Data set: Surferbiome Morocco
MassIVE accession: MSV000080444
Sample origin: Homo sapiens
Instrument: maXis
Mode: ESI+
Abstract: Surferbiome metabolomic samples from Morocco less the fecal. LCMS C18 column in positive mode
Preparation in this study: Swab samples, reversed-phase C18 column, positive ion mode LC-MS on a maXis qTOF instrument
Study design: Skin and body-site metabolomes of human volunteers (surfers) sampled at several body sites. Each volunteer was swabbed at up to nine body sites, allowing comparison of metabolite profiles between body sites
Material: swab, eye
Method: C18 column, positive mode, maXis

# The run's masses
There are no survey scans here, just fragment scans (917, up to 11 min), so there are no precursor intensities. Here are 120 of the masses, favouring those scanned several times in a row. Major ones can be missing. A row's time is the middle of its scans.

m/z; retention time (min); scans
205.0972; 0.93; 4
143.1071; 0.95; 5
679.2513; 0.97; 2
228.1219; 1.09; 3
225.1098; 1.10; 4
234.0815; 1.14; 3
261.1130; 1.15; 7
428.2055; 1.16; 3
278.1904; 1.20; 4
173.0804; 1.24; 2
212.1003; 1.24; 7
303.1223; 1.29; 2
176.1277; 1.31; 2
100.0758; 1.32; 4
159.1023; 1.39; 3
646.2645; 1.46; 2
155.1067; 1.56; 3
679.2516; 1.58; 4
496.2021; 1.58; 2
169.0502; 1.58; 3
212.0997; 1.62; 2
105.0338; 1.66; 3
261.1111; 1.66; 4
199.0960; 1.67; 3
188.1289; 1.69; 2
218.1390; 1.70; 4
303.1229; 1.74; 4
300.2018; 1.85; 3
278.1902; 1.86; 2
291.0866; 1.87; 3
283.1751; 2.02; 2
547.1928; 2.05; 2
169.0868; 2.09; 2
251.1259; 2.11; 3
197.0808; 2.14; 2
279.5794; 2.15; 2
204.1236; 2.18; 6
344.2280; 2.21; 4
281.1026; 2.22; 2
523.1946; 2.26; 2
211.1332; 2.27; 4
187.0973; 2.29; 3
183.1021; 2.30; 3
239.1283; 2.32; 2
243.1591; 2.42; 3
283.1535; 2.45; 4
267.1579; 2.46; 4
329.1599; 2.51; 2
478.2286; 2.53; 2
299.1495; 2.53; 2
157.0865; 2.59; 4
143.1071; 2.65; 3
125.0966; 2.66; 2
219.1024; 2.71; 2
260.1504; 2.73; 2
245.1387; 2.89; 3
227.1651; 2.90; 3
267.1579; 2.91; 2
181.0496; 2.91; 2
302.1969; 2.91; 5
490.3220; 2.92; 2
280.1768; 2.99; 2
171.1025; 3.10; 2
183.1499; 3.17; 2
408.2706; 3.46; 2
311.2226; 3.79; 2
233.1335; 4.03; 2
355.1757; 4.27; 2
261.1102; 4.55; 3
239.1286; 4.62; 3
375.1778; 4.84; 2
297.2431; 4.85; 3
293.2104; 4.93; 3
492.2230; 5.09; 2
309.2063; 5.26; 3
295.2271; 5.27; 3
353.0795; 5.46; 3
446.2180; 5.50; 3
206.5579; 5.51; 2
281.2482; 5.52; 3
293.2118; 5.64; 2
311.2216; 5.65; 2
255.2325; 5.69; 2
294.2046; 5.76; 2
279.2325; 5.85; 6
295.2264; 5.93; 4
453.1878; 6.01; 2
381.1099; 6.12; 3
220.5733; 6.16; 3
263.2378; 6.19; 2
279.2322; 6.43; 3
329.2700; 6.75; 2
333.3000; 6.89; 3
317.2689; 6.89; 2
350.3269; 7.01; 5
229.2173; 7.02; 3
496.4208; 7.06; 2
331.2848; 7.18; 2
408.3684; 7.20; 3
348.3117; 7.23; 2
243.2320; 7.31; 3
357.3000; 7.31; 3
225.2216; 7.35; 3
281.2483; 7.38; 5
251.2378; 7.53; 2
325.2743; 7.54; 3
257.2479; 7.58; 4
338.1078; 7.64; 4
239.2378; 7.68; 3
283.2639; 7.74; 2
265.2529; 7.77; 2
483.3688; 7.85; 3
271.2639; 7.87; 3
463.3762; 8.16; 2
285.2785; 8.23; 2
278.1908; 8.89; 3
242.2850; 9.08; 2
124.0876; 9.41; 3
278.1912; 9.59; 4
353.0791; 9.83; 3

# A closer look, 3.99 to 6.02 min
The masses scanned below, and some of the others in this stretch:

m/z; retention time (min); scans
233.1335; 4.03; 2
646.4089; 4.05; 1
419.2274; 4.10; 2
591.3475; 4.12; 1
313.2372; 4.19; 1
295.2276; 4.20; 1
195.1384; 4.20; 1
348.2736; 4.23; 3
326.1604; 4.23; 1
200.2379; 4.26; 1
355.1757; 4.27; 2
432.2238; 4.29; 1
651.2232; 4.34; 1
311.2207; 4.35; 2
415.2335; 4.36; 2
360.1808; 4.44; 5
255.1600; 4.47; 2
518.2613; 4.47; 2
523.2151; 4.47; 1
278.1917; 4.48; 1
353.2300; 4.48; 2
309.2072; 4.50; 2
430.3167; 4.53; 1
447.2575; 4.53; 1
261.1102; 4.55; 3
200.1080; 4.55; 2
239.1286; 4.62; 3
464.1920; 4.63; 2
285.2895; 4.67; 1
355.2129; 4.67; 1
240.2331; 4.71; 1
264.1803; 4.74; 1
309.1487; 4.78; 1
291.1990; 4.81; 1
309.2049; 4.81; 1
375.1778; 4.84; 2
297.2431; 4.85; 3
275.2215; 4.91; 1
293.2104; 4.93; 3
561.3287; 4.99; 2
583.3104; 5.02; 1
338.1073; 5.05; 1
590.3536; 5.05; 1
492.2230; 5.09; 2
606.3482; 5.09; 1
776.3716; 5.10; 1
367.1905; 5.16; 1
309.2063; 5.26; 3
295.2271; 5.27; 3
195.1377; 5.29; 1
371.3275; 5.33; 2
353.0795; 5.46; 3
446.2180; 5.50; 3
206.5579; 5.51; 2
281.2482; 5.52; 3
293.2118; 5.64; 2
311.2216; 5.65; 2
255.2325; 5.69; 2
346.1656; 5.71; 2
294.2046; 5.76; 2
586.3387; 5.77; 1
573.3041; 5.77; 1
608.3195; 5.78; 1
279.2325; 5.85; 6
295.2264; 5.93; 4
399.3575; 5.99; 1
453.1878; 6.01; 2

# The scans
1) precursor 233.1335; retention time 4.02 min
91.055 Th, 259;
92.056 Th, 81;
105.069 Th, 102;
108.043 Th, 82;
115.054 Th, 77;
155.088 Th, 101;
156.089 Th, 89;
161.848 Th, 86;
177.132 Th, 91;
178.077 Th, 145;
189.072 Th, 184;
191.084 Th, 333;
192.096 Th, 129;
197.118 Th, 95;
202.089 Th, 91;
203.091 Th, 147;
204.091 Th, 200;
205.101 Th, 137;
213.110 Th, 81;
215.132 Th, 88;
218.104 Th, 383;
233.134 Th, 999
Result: Losses from the precursor: C2H4 to 205.101, C6H6 to 155.088. Low-mass fragments fit 155.088 C12H11+, 91.055 C7H7+. Commonly read as 91.055 (benzyl or tropylium), though other structures fit.

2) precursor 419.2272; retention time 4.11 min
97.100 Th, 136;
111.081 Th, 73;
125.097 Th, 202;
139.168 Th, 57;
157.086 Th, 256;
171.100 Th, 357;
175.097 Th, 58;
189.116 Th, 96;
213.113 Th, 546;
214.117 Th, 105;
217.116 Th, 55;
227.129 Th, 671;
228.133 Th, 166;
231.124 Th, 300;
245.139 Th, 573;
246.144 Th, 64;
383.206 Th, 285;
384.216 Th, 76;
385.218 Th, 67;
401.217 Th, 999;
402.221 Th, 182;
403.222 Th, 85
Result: Tentative composition C20H35O9+.
Fragment ions: 97.100: C7H13+ | 111.081: C7H11O+ | 125.097: C8H13O+ | 157.086: C8H13O3+ | 175.097: C8H15O4+ | 213.113: C11H17O4+ | 227.129: C12H19O4+ (C8H16O5 lost) | 231.124: C11H19O5+ (C9H16O4 lost) | 245.139: C12H21O5+ (C8H14O4 lost) | 383.206: C20H31O7+ (2 H2O lost) | 401.217: C20H33O8+ (H2O lost)

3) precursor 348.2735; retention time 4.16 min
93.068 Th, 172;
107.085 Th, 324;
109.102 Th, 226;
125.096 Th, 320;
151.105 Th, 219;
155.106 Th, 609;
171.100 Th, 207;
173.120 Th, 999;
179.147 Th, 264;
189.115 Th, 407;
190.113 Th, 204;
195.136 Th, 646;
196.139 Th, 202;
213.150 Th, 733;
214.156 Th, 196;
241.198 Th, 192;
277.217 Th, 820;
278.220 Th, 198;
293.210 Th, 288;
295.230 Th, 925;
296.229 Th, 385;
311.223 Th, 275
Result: Tentative composition C18H38NO5+. This scan alone may not settle the call.

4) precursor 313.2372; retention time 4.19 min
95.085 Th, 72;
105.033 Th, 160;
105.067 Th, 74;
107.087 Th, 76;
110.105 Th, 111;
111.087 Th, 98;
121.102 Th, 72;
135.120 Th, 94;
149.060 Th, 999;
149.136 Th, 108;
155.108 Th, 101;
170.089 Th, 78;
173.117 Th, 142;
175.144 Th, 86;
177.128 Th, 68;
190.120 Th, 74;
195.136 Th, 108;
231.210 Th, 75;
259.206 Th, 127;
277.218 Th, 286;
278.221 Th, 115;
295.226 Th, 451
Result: Tentative composition C18H33O4+. The call may need more than this one scan. (p = 0.65).
Fragment ions: 95.085: C7H11+ | 105.033: C7H5O+ | 107.087: C8H11+ | 121.102: C9H13+ (C9H20O4 lost) | 149.060: C9H9O2+ | 155.108: C9H15O2+ (C9H18O2 lost) | 259.206: C18H27O+ (3 H2O lost) | 277.218: C18H29O2+ (2 H2O lost) | 295.226: C18H31O3+ (H2O lost)
Chance of each structure for C18H32O4 [M+H]+: dimethyl (E)-hexadec-7-enedioate, COC(=O)CCCCCC=CCCCCCCCC(=O)OC (0.27) | something else (0.73)

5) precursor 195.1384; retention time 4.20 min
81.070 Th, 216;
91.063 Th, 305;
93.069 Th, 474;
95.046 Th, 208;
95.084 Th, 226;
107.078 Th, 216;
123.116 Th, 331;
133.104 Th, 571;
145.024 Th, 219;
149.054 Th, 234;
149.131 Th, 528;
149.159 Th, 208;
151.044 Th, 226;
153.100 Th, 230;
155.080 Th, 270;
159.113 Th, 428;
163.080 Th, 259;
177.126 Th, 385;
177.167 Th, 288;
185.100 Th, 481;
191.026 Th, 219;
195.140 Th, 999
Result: Tentative composition C12H19O2+. Some main peaks are unassigned, so the spectrum may be mixed.

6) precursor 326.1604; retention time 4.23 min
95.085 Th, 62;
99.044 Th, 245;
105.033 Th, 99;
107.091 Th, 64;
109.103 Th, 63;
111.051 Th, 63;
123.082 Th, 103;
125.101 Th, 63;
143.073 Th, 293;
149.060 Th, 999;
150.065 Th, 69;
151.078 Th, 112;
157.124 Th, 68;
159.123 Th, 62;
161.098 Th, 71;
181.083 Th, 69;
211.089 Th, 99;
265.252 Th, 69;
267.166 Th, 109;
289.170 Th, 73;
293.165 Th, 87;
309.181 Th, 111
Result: Losses from the precursor: C8H13NO5 to 123.082. Low-mass fragments fit 109.103 C8H13+.

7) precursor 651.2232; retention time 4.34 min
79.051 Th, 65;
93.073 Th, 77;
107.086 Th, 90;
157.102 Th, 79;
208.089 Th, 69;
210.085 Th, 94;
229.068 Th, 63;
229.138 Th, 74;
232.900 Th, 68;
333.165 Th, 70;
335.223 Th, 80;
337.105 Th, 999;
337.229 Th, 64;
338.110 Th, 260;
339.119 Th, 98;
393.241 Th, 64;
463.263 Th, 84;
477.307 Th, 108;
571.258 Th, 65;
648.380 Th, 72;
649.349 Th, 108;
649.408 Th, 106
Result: Likely Diethylene glycol dibenzoate, O=C(OCCOCCOC(=O)c1ccccc1)c1ccccc1 (C18H18O5, [2M+Na]+). (p = 0.87). Likely class: Benzene and substituted derivatives. Another ion of the same compound would help confirm this.
Fragment ions: 107.086: C8H11+ | 157.102: C12H13+

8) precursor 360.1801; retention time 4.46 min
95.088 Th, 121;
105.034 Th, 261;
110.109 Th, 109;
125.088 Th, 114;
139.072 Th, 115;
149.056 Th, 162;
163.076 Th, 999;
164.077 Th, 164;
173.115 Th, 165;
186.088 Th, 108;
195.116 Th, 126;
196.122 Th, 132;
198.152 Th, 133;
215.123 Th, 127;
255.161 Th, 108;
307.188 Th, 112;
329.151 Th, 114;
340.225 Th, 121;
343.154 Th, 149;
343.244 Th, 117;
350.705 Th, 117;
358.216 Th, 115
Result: Tentative composition C20H26NO5+. This scan alone may not settle the call.

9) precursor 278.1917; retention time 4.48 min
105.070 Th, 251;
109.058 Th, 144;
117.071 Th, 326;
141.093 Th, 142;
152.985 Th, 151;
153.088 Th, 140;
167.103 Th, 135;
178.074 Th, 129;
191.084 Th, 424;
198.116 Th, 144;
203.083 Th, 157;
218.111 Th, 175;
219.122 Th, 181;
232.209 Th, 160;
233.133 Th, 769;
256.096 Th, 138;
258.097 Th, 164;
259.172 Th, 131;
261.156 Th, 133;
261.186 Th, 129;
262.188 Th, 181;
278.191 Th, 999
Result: Ion formula C20H24N+; adduct and structure open. Some main peaks are unassigned, so the spectrum may be mixed.

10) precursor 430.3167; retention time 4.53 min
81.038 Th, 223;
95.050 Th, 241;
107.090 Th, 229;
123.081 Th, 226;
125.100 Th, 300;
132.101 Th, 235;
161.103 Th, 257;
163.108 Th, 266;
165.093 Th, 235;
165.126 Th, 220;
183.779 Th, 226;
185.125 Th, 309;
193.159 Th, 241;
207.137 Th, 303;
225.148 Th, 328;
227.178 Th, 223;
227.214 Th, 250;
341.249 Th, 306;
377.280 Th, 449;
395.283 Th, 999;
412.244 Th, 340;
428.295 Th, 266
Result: Losses from the precursor: H2O + NH3 to 395.283. Low-mass fragments fit 163.108 C6H15N2O3+.

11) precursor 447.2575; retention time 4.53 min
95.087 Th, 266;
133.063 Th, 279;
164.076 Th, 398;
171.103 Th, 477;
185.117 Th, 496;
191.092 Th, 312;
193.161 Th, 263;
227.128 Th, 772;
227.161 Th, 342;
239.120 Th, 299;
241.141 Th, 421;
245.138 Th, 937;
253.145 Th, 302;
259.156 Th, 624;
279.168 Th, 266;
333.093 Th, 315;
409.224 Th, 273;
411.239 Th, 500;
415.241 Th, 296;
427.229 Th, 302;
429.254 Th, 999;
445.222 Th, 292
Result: Losses from the precursor: 2 H2O to 411.239. Low-mass fragments fit 95.087 C7H11+.

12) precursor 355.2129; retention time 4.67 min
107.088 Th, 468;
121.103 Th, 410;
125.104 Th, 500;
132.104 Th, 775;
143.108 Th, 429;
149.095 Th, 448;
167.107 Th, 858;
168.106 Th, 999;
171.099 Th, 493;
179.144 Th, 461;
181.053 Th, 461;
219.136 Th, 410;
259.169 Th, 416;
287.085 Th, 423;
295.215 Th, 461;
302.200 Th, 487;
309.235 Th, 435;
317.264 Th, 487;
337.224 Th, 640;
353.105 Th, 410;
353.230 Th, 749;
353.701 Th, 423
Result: Tentative composition C19H31O6+. This scan alone may not settle the call. Some main peaks are unassigned, so the spectrum may be mixed.

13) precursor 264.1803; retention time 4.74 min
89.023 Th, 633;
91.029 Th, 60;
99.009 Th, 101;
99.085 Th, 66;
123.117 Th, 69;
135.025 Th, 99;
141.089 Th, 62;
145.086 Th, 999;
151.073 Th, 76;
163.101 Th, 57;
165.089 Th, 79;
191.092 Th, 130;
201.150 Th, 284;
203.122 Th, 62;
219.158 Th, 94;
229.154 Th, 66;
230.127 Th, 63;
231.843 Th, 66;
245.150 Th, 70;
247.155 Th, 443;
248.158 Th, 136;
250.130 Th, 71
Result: Tentative composition C12H26NO5+. Another ion of the same compound would help confirm this. (p = 0.74).
Fragment ions: 89.023: C3H5O3+ (C9H21NO2 lost) | 99.009: C4H3O3+ | 123.117: C9H15+ | 145.086: C7H13O3+ (C5H13NO2 lost) | 191.092: C8H15O5+ (C4H11N lost) | 201.150: C11H21O3+ (CH5NO2 lost) | 247.155: C12H23O5+ (NH3 lost)

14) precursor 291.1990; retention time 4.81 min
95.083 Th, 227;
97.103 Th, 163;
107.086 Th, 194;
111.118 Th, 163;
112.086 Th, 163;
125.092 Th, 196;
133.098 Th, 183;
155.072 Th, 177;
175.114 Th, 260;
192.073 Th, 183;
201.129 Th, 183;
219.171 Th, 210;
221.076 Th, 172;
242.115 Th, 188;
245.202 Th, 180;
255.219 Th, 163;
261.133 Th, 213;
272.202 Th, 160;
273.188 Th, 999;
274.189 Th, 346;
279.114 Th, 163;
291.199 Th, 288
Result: Tentative composition C18H27O3+. Some main peaks are unassigned, so the spectrum may be mixed.

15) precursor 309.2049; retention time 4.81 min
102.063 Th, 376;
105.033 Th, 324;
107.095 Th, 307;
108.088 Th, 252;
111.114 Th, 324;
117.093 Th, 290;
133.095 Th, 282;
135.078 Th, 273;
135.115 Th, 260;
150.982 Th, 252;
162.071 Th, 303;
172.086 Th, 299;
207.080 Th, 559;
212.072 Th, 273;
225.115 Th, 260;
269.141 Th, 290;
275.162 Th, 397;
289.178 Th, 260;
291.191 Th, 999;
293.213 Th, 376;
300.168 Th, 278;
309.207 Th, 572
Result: Tentative composition C18H29O4+. This scan alone may not settle the call. Some main peaks are unassigned, so the spectrum may be mixed.

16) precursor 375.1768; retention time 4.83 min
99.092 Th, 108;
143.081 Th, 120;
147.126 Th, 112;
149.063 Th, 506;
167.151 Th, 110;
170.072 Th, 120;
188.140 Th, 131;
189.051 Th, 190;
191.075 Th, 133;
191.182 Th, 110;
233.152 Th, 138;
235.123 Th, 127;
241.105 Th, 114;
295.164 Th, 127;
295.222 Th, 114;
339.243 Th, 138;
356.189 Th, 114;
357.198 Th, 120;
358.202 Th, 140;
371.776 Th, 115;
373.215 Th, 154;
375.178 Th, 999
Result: Losses from the precursor: SO3 to 295.222. Low-mass fragments fit 147.126 C5H15N4O+, 99.092 C5H11N2+.

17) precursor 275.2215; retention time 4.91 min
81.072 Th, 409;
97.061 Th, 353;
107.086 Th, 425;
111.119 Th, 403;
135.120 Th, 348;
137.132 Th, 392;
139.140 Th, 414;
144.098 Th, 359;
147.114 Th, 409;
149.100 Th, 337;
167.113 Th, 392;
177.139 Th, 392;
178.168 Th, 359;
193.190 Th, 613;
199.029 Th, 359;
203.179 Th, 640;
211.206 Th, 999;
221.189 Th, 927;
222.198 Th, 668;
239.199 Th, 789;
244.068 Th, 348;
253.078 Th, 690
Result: Tentative composition C15H31O4+. This scan alone may not settle the call. Some main peaks are unassigned, so the spectrum may be mixed.

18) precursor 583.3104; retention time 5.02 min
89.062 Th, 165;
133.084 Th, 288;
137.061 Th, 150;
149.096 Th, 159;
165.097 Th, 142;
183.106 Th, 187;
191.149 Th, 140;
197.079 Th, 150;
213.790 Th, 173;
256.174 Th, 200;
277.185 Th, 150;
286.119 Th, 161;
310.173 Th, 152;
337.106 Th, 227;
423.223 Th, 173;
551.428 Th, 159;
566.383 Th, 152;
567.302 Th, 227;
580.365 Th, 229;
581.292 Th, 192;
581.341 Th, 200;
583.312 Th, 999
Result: Tentative composition C28H48NaO11+. Another ion of the same compound would help confirm this.

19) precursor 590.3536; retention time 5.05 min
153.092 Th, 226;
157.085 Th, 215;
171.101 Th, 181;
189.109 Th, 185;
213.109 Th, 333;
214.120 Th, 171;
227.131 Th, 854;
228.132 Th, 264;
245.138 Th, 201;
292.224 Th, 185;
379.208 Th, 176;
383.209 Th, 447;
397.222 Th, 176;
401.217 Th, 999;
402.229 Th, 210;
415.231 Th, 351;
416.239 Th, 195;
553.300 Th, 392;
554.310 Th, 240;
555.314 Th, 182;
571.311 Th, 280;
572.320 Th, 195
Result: Ion C29H52NO11+, likely [M+NH4]+ of C29H48O11; structure open. (p = 0.75).
Fragment ions: 153.092: C9H13O2+ | 171.101: C9H15O3+ | 227.131: C12H19O4+ | 383.209: C20H31O7+ | 397.222: C21H33O7+ (C8H19NO4 lost) | 401.217: C20H33O8+ (C9H19NO3 lost)

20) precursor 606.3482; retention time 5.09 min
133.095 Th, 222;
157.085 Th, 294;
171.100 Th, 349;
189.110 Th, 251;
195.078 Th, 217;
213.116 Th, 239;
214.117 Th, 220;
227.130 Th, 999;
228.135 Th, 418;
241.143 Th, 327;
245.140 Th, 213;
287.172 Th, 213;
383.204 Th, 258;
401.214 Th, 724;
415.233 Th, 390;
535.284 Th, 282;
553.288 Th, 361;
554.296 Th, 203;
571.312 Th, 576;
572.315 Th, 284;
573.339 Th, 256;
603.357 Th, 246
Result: Ion formula C29H52NO12+; adduct and structure open. This scan alone may not settle the call.

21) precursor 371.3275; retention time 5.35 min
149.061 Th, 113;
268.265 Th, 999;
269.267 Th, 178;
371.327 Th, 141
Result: Tentative composition C21H43N2O3+. This scan alone may not settle the call. (p = 0.81).
Fragment ions: 149.061: C9H9O2+ | 268.265: C17H34NO+ (C4H9NO2 lost) | 371.327: precursor

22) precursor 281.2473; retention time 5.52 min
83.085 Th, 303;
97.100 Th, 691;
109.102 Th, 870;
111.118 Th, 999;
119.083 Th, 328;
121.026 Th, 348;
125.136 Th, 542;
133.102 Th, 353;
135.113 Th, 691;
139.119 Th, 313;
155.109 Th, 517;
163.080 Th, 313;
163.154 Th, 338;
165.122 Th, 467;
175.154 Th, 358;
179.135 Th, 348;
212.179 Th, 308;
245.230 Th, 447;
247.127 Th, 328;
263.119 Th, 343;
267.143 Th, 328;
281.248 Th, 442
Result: Tentative composition C18H33O2+. Some main peaks are unassigned, so the spectrum may be mixed.

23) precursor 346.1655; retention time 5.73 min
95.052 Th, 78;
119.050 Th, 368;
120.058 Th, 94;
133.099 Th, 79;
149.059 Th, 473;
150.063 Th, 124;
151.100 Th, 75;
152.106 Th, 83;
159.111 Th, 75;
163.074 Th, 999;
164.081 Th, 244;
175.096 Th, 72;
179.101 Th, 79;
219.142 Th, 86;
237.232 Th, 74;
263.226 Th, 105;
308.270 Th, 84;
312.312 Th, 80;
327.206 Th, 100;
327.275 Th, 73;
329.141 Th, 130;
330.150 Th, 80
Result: Ion formula C19H24NO5+; adduct and structure open. This scan alone may not settle the call.

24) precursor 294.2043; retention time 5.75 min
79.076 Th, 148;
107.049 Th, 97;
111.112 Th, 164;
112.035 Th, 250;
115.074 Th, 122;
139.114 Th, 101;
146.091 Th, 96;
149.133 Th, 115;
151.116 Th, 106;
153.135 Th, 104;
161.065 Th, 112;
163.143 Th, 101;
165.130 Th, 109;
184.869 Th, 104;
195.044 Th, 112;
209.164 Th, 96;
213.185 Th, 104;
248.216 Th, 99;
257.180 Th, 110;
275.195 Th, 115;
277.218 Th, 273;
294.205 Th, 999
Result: Tentative composition C15H29NNaO3+. Another ion of the same compound would help confirm this.

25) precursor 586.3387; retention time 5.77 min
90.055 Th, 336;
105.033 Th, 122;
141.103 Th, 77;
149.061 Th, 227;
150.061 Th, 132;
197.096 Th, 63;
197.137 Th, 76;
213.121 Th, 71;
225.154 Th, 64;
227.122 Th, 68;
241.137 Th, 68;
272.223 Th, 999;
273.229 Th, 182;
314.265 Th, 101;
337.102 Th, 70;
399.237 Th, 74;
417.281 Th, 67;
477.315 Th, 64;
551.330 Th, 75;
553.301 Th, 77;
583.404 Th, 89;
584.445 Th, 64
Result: Low-mass fragments fit 90.055 C3H8NO2+.

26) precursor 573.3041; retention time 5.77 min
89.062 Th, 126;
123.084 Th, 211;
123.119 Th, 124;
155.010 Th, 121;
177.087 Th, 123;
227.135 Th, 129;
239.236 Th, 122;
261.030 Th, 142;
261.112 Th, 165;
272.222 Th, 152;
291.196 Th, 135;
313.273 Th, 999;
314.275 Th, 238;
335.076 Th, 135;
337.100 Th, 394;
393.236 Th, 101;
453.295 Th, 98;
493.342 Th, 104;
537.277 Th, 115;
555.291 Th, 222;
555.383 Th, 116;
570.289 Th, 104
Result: Losses from the precursor: H2O to 555.291. Low-mass fragments fit 123.119 C9H15+, 89.062 C4H9O2+.

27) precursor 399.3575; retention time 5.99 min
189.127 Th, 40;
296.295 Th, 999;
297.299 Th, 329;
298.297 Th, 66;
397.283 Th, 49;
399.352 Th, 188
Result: [M+H]+ of C23H46N2O3; probably pendecamaine, CCCCCCCCCCCCCCCC(=O)NCCC[N+](C)(C)CC(=O)[O-] or a near isomer. (p = 0.74). Likely class: Carboxylic acids and derivatives. This scan alone may not settle the call.
Fragment ions: 189.127: C13H17O+ | 296.295: C19H38NO+ (C4H9NO2 lost)

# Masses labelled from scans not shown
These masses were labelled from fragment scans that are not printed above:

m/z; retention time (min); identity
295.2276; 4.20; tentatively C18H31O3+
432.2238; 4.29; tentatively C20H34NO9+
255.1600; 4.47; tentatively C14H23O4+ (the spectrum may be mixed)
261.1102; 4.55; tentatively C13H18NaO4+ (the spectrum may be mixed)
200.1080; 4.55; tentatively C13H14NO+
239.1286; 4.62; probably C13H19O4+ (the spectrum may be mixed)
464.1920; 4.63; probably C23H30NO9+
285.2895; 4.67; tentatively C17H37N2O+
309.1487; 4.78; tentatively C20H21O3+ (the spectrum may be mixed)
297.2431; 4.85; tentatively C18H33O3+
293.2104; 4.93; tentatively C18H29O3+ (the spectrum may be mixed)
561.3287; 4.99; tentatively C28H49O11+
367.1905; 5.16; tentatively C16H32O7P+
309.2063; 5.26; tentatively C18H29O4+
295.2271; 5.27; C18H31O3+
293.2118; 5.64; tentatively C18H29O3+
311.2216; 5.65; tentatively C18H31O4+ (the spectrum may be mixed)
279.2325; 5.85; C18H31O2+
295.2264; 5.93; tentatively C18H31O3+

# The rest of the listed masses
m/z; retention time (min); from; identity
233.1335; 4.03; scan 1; unknown
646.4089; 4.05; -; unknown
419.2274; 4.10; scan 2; tentatively C20H35O9+
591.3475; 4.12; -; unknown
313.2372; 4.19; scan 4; tentatively C18H33O4+
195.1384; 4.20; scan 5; tentatively C12H19O2+ (the spectrum may be mixed)
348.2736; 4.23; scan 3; tentatively C18H38NO5+
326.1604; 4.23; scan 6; unknown
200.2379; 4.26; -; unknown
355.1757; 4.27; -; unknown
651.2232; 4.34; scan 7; likely Diethylene glycol dibenzoate, C18H18O5 [2M+Na]+, usually a lab contaminant
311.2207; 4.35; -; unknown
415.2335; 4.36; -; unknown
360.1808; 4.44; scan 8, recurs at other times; tentatively C20H26NO5+ (perhaps background, or a peak's tail)
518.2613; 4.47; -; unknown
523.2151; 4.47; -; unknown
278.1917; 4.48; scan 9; probably C20H24N+ (the spectrum may be mixed)
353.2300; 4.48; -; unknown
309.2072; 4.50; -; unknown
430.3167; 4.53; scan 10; unknown
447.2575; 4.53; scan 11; unknown
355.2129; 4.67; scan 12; tentatively C19H31O6+ (the spectrum may be mixed)
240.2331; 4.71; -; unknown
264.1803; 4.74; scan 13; tentatively C12H26NO5+
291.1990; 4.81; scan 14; tentatively C18H27O3+ (the spectrum may be mixed)
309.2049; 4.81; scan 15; tentatively C18H29O4+ (the spectrum may be mixed)
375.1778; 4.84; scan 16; unknown
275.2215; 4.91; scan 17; tentatively C15H31O4+ (the spectrum may be mixed)
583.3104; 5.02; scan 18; tentatively C28H48NaO11+
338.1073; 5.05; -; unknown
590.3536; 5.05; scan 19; probably C29H48O11 [M+NH4]+
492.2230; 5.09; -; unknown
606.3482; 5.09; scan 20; probably C29H52NO12+
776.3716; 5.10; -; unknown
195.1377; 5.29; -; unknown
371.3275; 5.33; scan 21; tentatively C21H43N2O3+
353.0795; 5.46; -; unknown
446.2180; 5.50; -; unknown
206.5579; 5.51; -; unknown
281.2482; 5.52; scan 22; tentatively C18H33O2+ (the spectrum may be mixed)
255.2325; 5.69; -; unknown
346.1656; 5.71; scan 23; probably C19H24NO5+
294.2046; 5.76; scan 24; tentatively C15H29NNaO3+
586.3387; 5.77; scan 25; unknown
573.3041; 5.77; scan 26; unknown
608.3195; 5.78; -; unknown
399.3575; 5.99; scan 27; likely pendecamaine or an isomer, C23H46N2O3 [M+H]+, usually a lab contaminant
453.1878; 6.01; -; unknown